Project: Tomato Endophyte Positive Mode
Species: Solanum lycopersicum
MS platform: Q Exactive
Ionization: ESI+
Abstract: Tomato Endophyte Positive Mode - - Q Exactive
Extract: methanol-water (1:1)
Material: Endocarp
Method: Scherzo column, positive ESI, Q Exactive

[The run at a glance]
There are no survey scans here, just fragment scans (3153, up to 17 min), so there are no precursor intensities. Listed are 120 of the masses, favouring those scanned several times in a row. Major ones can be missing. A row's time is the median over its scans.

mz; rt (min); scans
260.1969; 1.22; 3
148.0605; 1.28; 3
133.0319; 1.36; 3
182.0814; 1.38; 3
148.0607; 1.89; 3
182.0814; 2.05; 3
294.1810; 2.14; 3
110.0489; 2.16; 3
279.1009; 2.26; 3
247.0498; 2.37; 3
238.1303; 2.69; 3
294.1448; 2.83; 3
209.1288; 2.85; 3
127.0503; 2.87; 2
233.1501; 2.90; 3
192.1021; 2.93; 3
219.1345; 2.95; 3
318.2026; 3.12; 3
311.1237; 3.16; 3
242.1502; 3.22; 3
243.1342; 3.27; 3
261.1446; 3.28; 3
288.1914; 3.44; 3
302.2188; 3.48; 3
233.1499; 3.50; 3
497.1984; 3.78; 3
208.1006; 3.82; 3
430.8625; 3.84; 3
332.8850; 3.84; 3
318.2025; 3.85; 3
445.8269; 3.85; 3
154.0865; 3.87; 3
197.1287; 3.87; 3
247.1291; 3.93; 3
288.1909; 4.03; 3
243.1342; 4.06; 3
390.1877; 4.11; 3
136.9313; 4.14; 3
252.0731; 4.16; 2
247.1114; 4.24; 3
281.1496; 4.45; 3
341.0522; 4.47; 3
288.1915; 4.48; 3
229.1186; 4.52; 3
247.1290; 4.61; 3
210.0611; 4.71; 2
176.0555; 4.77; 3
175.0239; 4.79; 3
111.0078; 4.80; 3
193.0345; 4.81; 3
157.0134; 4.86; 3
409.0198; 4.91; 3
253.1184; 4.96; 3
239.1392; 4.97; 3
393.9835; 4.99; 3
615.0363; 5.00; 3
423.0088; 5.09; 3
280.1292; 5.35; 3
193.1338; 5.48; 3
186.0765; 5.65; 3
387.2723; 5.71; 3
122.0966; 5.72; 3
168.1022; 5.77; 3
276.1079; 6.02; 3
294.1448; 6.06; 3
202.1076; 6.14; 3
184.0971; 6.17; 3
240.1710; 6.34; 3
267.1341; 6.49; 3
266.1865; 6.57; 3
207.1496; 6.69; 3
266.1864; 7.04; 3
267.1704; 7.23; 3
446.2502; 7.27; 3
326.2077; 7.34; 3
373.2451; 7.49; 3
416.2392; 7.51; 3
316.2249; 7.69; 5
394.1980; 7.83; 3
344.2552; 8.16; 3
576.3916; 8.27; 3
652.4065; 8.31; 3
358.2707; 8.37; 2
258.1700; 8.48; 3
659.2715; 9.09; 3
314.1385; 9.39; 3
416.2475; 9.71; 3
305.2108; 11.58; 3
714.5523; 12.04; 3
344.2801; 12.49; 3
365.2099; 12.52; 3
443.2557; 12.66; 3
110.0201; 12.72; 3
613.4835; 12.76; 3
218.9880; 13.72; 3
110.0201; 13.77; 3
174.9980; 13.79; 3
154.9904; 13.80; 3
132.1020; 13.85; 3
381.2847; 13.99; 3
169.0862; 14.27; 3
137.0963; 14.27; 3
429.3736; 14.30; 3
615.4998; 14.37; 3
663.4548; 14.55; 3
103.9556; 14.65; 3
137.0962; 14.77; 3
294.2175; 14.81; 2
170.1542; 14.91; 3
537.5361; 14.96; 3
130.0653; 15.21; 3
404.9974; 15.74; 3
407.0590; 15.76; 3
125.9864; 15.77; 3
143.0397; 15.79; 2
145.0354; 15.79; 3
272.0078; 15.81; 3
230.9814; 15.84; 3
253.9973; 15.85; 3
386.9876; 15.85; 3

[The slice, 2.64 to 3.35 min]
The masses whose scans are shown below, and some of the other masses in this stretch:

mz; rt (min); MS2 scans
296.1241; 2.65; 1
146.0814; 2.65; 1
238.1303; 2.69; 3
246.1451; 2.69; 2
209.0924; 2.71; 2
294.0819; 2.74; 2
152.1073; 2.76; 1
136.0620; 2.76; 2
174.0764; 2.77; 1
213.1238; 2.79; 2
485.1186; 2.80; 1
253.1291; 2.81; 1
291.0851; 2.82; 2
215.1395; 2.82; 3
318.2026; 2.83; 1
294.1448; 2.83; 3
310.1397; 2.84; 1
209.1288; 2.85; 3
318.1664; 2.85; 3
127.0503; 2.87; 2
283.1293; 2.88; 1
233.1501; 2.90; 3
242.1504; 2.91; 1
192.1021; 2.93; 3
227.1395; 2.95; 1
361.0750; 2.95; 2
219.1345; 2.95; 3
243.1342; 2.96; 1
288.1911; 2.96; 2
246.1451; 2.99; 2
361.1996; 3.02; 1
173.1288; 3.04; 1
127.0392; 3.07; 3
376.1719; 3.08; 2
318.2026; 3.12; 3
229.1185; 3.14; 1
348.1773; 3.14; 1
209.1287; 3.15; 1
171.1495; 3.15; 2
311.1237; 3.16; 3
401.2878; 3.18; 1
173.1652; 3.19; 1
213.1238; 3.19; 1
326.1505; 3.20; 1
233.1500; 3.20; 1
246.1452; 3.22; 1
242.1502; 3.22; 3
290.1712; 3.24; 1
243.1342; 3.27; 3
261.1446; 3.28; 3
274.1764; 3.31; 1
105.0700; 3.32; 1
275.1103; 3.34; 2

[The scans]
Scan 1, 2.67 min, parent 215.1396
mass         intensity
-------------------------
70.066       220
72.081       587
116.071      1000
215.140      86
Fragment formulas: 116.071 C5H10NO2+, 72.081 C4H10N+, 70.066 C4H8N+. Likely Valylproline, CC(C)C(N)C(=O)N1CCCC1C(=O)O or a close isomer (C10H18N2O3, [M+H]+).

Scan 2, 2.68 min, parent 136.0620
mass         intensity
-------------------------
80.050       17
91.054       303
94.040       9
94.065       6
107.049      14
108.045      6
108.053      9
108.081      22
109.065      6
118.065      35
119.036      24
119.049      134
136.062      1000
Ion formula C5H6N5+; adduct and structure open. May be an in-source fragment.

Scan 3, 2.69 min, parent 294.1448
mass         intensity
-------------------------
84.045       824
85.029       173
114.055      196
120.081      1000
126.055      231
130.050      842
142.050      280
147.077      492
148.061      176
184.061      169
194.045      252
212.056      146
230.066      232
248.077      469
Assigned ions: 130.050 C5H8NO3+, 120.081 C8H10N+. Likely Phe-Gln, NC(=O)CCC(NC(=O)C(N)Cc1ccccc1)C(=O)O or a close isomer (C14H19N3O4, [M+H]+).

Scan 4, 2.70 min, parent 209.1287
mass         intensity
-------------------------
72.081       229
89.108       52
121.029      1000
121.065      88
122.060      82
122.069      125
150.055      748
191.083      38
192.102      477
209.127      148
Assigned product ions: 192.102 C11H14NO2+, 150.055 C8H8NO2+, 121.029 C7H5O2+, 72.081 C4H10N+. Ion formula C11H17N2O2+; adduct and structure open.

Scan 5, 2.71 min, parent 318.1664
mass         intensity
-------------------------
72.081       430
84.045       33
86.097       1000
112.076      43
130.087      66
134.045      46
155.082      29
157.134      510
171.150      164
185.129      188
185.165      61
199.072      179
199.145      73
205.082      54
Peaks explained: 157.134 C8H17N2O+, 86.097 C5H12N+, 72.081 C4H10N+. C13H24N3O6+; most likely C13H23N3O6 as [M+H]+. No structure assigned.

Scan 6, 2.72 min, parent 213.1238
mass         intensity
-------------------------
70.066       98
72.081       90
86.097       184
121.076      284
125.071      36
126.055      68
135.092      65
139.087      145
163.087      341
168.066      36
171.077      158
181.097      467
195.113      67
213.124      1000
Assigned ions: 181.097 C9H13N2O2+, 163.087 C9H11N2O+. C10H17N2O3+; most likely C10H16N2O3 as [M+H]+. No structure assigned.

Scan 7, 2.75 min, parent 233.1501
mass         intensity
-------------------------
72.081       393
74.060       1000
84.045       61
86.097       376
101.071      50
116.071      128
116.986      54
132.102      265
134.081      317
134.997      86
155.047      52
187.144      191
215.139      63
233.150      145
C10H21N2O4+; most likely C10H20N2O4 as [M+H]+. No structure assigned. Class: Carboxylic acids and derivatives.

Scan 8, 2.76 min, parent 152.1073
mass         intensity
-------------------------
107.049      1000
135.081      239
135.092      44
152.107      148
Peaks explained: 135.081 C9H11O+, 107.049 C7H7O+. Ion formula C9H14NO+; adduct and structure open.

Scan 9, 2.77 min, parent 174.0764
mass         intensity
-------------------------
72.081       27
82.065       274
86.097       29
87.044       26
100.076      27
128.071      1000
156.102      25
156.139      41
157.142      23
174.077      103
Assigned product ions: 128.071 C6H10NO2+, 82.065 C5H8N+. C7H12NO4+; most likely C7H11NO4 as [M+H]+. No structure assigned.

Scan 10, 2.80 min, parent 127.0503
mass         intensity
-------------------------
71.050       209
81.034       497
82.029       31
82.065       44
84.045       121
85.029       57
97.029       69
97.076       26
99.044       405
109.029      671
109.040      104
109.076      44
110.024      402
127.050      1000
Neutral losses: NH3 to 110.024, H2O to 109.040, HNCO to 84.045. Fragment formulas: 110.024 C5H4NO2+, 109.040 C5H5N2O+, 84.045 C4H6NO+, 71.050 C4H7O+. Ion formula C5H7N2O2+; adduct and structure open.

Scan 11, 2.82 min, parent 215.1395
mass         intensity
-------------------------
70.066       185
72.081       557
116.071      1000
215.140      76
Peaks explained: 116.071 C5H10NO2+, 72.081 C4H10N+, 70.066 C4H8N+. Likely Valylproline, CC(C)C(N)C(=O)N1CCCC1C(=O)O or a close isomer (C10H18N2O3, [M+H]+).

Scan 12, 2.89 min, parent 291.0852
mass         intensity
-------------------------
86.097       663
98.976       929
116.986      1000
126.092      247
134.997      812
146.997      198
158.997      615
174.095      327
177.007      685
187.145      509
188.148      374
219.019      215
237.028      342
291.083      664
Fragments with one fitting formula: 126.092 C7H12NO+, 86.097 C5H12N+.

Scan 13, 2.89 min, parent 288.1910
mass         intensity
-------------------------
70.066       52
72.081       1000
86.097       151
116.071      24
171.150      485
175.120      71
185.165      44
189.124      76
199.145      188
Peaks explained: 199.145 C10H19N2O2+, 171.150 C9H19N2O+, 86.097 C5H12N+, 72.081 C4H10N+. C13H26N3O4+; most likely C13H25N3O4 as [M+H]+. No structure assigned.
Structure candidates for C13H25N3O4 [M+H]+, most likely first: Val-Val-Ala, CC(NC(=O)C(NC(=O)C(N)C(C)C)C(C)C)C(=O)O 0.27; Val-Ala-Val, CC(NC(=O)C(N)C(C)C)C(=O)NC(C(=O)O)C(C)C 0.07; other 0.66

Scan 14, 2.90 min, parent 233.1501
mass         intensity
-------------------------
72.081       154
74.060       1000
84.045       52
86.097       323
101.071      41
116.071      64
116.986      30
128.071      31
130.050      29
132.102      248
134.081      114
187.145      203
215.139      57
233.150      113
Neutral losses: CH2O2 to 187.145. Fragments: 132.102 C6H14NO2+, 86.097 C5H12N+, 74.060 C3H8NO+. C10H21N2O4+; most likely C10H20N2O4 as [M+H]+. No structure assigned.

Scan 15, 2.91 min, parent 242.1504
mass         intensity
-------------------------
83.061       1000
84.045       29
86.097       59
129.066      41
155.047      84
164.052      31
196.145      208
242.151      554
Fragments: 196.145 C10H18N3O+, 83.061 C4H7N2+. Ion formula C11H20N3O3+; adduct and structure open. Class: Carboxylic acids and derivatives.

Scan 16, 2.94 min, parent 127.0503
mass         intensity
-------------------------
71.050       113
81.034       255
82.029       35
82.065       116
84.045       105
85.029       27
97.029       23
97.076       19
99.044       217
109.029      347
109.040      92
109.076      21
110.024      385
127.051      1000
Neutral losses: NH3 to 110.024, H2O to 109.040, HNCO to 84.045. Assigned ions: 110.024 C5H4NO2+, 71.050 C4H7O+. [M+H]+ of C5H6N2O2, probably Thymine, Cc1cnc(O)nc1O.

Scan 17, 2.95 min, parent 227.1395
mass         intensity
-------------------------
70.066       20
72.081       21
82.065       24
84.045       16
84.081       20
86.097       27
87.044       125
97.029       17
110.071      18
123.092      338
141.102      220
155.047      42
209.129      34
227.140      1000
Ion formula C11H19N2O3+; adduct and structure open.

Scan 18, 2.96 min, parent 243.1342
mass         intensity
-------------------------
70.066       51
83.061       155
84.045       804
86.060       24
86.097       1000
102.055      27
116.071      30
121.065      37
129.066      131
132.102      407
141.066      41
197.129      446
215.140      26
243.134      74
Peaks explained: 197.129 C10H17N2O2+, 132.102 C6H14NO2+, 129.066 C5H9N2O2+, 86.097 C5H12N+, 84.045 C4H6NO+, 70.066 C4H8N+. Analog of Pyroglutamylvaline (CC(C)C(NC(=O)C1CCC(=O)N1)C(=O)O); mass difference +14.0157, +CH2. So [M+H]+ of C11H18N2O4. Probably one more CH2 (methylated form or homolog); the site is not known. Treat the relationship as a lead only.

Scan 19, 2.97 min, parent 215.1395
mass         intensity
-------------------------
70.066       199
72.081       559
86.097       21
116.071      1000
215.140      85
Likely Valylproline, CC(C)C(N)C(=O)N1CCCC1C(=O)O or a close isomer (C10H18N2O3, [M+H]+). Class: Carboxylic acids and derivatives.

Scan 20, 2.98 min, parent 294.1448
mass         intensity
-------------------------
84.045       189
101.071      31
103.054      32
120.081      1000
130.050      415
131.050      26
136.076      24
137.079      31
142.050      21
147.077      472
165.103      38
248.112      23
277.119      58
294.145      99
[M+H]+ of C14H19N3O4: Phe-Gln, NC(=O)CCC(NC(=O)C(N)Cc1ccccc1)C(=O)O, or an isomer much like it.

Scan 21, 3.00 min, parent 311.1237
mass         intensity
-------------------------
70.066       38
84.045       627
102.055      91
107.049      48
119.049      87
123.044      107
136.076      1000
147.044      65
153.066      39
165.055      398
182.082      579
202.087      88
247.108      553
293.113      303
Diagnostic: 136.076 tyrosine immonium. alpha-Glutamyl-Tyrosine, C14H18N2O6, [M+H]+, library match (level 2). SMILES NC(CCC(=O)O)C(O)=NC(Cc1ccc(O)cc1)C(=O)O

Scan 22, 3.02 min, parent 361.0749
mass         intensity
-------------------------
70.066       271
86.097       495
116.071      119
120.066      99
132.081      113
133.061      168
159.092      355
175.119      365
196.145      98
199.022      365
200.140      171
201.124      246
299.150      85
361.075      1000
Neutral losses: C6H10O5 to 199.022. Fragments with one fitting formula: 159.092 C10H11N2+, 132.081 C9H10N+, 116.071 C5H10NO2+, 86.097 C5H12N+, 70.066 C4H8N+.

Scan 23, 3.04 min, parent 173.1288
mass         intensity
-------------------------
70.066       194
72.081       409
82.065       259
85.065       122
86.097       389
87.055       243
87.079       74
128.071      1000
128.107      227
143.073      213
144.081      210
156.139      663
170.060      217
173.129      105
Neutral losses: CH3NO to 128.107, C2H7N to 128.071, C3H9NO2 to 82.065. Assigned ions: 128.071 C6H10NO2+, 86.097 C5H12N+, 72.081 C4H10N+. C8H17N2O2+; most likely C8H16N2O2 as [M+H]+. No structure assigned.

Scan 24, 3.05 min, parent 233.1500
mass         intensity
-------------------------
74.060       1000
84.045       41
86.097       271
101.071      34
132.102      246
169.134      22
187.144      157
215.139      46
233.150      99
Neutral losses: CH2O2 to 187.144. C10H21N2O4+; most likely C10H20N2O4 as [M+H]+. No structure assigned.

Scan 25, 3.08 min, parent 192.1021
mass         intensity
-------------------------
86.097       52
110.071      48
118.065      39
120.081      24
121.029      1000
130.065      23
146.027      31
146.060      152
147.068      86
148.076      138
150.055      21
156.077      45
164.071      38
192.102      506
Fragments: 148.076 C9H10NO+, 146.060 C9H8NO+, 121.029 C7H5O2+. Ion formula C11H14NO2+; adduct and structure open.

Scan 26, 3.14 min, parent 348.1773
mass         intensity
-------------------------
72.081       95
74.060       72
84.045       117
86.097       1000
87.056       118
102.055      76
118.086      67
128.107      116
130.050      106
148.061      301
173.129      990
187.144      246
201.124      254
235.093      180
Assigned product ions: 173.129 C8H17N2O2+, 148.061 C5H10NO4+, 86.097 C5H12N+. C14H26N3O7+; most likely C14H25N3O7 as [M+H]+. No structure assigned. Class: Polypeptides.
Structure candidates for C14H25N3O7 [M+H]+, most likely first: Leu-Ser-Glu, CC(C)CC(N)C(=O)NC(CO)C(=O)NC(CCC(=O)O)C(=O)O 0.17; other 0.83

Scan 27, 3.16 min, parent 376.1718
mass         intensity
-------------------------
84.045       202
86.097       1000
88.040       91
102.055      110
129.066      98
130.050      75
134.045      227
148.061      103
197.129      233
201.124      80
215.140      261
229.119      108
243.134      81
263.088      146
Assigned ions: 215.140 C10H19N2O3+, 86.097 C5H12N+. [M+H]+ of C15H25N3O8; a weak lead is Ile-Glu-Asp, CCC(C)C(N)C(=O)NC(CCC(=O)O)C(=O)NC(CC(=O)O)C(=O)O or something close to it.
Structure candidates for C15H25N3O8 [M+H]+, most likely first: Ile-Glu-Asp, CCC(C)C(N)C(=O)NC(CCC(=O)O)C(=O)NC(CC(=O)O)C(=O)O 0.33; Leu-Glu-Asp, CC(C)CC(N)C(=O)NC(CCC(=O)O)C(=O)NC(CC(=O)O)C(=O)O 0.05; other 0.62

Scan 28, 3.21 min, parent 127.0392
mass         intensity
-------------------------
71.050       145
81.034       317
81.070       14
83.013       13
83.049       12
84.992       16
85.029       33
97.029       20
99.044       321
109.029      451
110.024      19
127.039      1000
Fragments: 109.029 C6H5O2+, 99.044 C5H7O2+, 81.034 C5H5O+. Ion formula C6H7O3+; adduct and structure open.

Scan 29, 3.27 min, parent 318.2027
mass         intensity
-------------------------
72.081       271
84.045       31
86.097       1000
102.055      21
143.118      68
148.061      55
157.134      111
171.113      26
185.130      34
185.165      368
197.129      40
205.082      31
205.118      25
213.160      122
Fragment formulas: 213.160 C11H21N2O2+, 185.165 C10H21N2O+, 86.097 C5H12N+, 72.081 C4H10N+. C14H28N3O5+; most likely C14H27N3O5 as [M+H]+. No structure assigned.
Structure candidates for C14H27N3O5 [M+H]+, most likely first: Val-Ile-Ser, CCC(C)C(NC(=O)C(N)C(C)C)C(=O)NC(CO)C(=O)O 0.13; Val-Leu-Ser, CC(C)CC(NC(=O)C(N)C(C)C)C(=O)NC(CO)C(=O)O 0.06; Ile-Val-Ser, CCC(C)C(N)C(=O)NC(C(=O)NC(CO)C(=O)O)C(C)C 0.06; Leu-Val-Ser, CC(C)CC(N)C(=O)NC(C(=O)NC(CO)C(=O)O)C(C)C 0.03; other 0.72

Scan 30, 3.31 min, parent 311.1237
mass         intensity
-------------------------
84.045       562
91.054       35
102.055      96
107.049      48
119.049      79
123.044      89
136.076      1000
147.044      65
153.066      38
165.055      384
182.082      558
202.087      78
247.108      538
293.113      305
Fragments: 247.108 C13H15N2O3+, 182.082 C9H12NO3+, 136.076 C8H10NO+, 84.045 C4H6NO+. alpha-Glutamyl-Tyrosine, C14H18N2O6, [M+H]+, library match (level 2). SMILES NC(CCC(=O)O)C(O)=NC(Cc1ccc(O)cc1)C(=O)O

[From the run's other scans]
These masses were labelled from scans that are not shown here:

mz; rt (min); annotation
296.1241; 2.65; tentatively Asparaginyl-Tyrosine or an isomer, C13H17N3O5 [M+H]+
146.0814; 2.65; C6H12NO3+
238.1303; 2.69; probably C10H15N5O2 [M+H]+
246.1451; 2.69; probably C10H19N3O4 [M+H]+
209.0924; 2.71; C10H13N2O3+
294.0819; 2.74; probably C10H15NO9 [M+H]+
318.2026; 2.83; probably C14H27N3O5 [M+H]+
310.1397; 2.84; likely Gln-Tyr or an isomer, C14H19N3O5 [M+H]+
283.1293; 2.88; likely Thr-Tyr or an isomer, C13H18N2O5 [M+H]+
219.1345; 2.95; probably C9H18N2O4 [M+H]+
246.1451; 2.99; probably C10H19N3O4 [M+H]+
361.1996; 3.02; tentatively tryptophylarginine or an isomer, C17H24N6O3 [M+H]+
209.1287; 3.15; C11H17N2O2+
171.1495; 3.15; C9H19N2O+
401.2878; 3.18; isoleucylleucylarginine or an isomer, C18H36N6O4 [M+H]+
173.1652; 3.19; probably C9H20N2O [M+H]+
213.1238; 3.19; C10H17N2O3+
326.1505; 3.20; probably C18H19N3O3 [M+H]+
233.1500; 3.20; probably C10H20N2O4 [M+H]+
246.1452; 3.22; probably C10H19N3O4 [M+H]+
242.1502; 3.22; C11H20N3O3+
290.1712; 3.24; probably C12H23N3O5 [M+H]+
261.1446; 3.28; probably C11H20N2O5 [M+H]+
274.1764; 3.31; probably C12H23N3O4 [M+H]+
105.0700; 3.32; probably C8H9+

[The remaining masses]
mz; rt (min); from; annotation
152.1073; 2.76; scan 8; C9H14NO+
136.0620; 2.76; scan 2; probably C5H6N5+
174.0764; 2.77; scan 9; probably C7H11NO4 [M+H]+
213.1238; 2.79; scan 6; probably C10H16N2O3 [M+H]+
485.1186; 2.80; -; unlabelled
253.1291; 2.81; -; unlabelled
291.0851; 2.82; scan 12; unlabelled
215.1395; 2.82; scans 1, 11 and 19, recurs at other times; likely Valylproline or an isomer, C10H18N2O3 [M+H]+ (perhaps background, or a peak's tail)
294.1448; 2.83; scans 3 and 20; likely Phe-Gln or an isomer, C14H19N3O4 [M+H]+
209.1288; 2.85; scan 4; C11H17N2O2+
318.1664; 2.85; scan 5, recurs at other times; probably C13H23N3O6 [M+H]+ (perhaps background, or a peak's tail)
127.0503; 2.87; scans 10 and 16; likely Thymine, C5H6N2O2 [M+H]+
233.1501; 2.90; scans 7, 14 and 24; probably C10H20N2O4 [M+H]+
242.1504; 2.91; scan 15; C11H20N3O3+
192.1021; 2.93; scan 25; C11H14NO2+
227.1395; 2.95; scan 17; C11H19N2O3+
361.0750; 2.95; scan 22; unlabelled
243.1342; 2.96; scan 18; probably C11H18N2O4 [M+H]+
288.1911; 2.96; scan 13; probably C13H25N3O4 [M+H]+
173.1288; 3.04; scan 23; probably C8H16N2O2 [M+H]+
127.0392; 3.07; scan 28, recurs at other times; C6H7O3+ (perhaps background, or a peak's tail)
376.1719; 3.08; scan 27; tentatively Ile-Glu-Asp or an isomer, C15H25N3O8 [M+H]+
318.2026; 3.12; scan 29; probably C14H27N3O5 [M+H]+
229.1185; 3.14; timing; probably [M+H-NH3]+ of the molecule that gives 246.1452 (C10H19N3O4)
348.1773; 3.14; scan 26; probably C14H25N3O7 [M+H]+
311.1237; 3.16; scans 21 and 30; putatively alpha-Glutamyl-Tyrosine, C14H18N2O6 [M+H]+
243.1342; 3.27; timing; probably [M+H-H2O]+ of the molecule that gives 261.1446 (C11H20N2O5)
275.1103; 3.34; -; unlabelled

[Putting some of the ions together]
- At 3.22 min, 2 masses probably come from one molecule, C10H19N3O4: 246.1452 [M+H]+ and 229.1185 [M+H-NH3]+.
- At 3.28 min, 2 masses probably come from one molecule, C11H20N2O5: 261.1446 [M+H]+ and 243.1342 [M+H-H2O]+.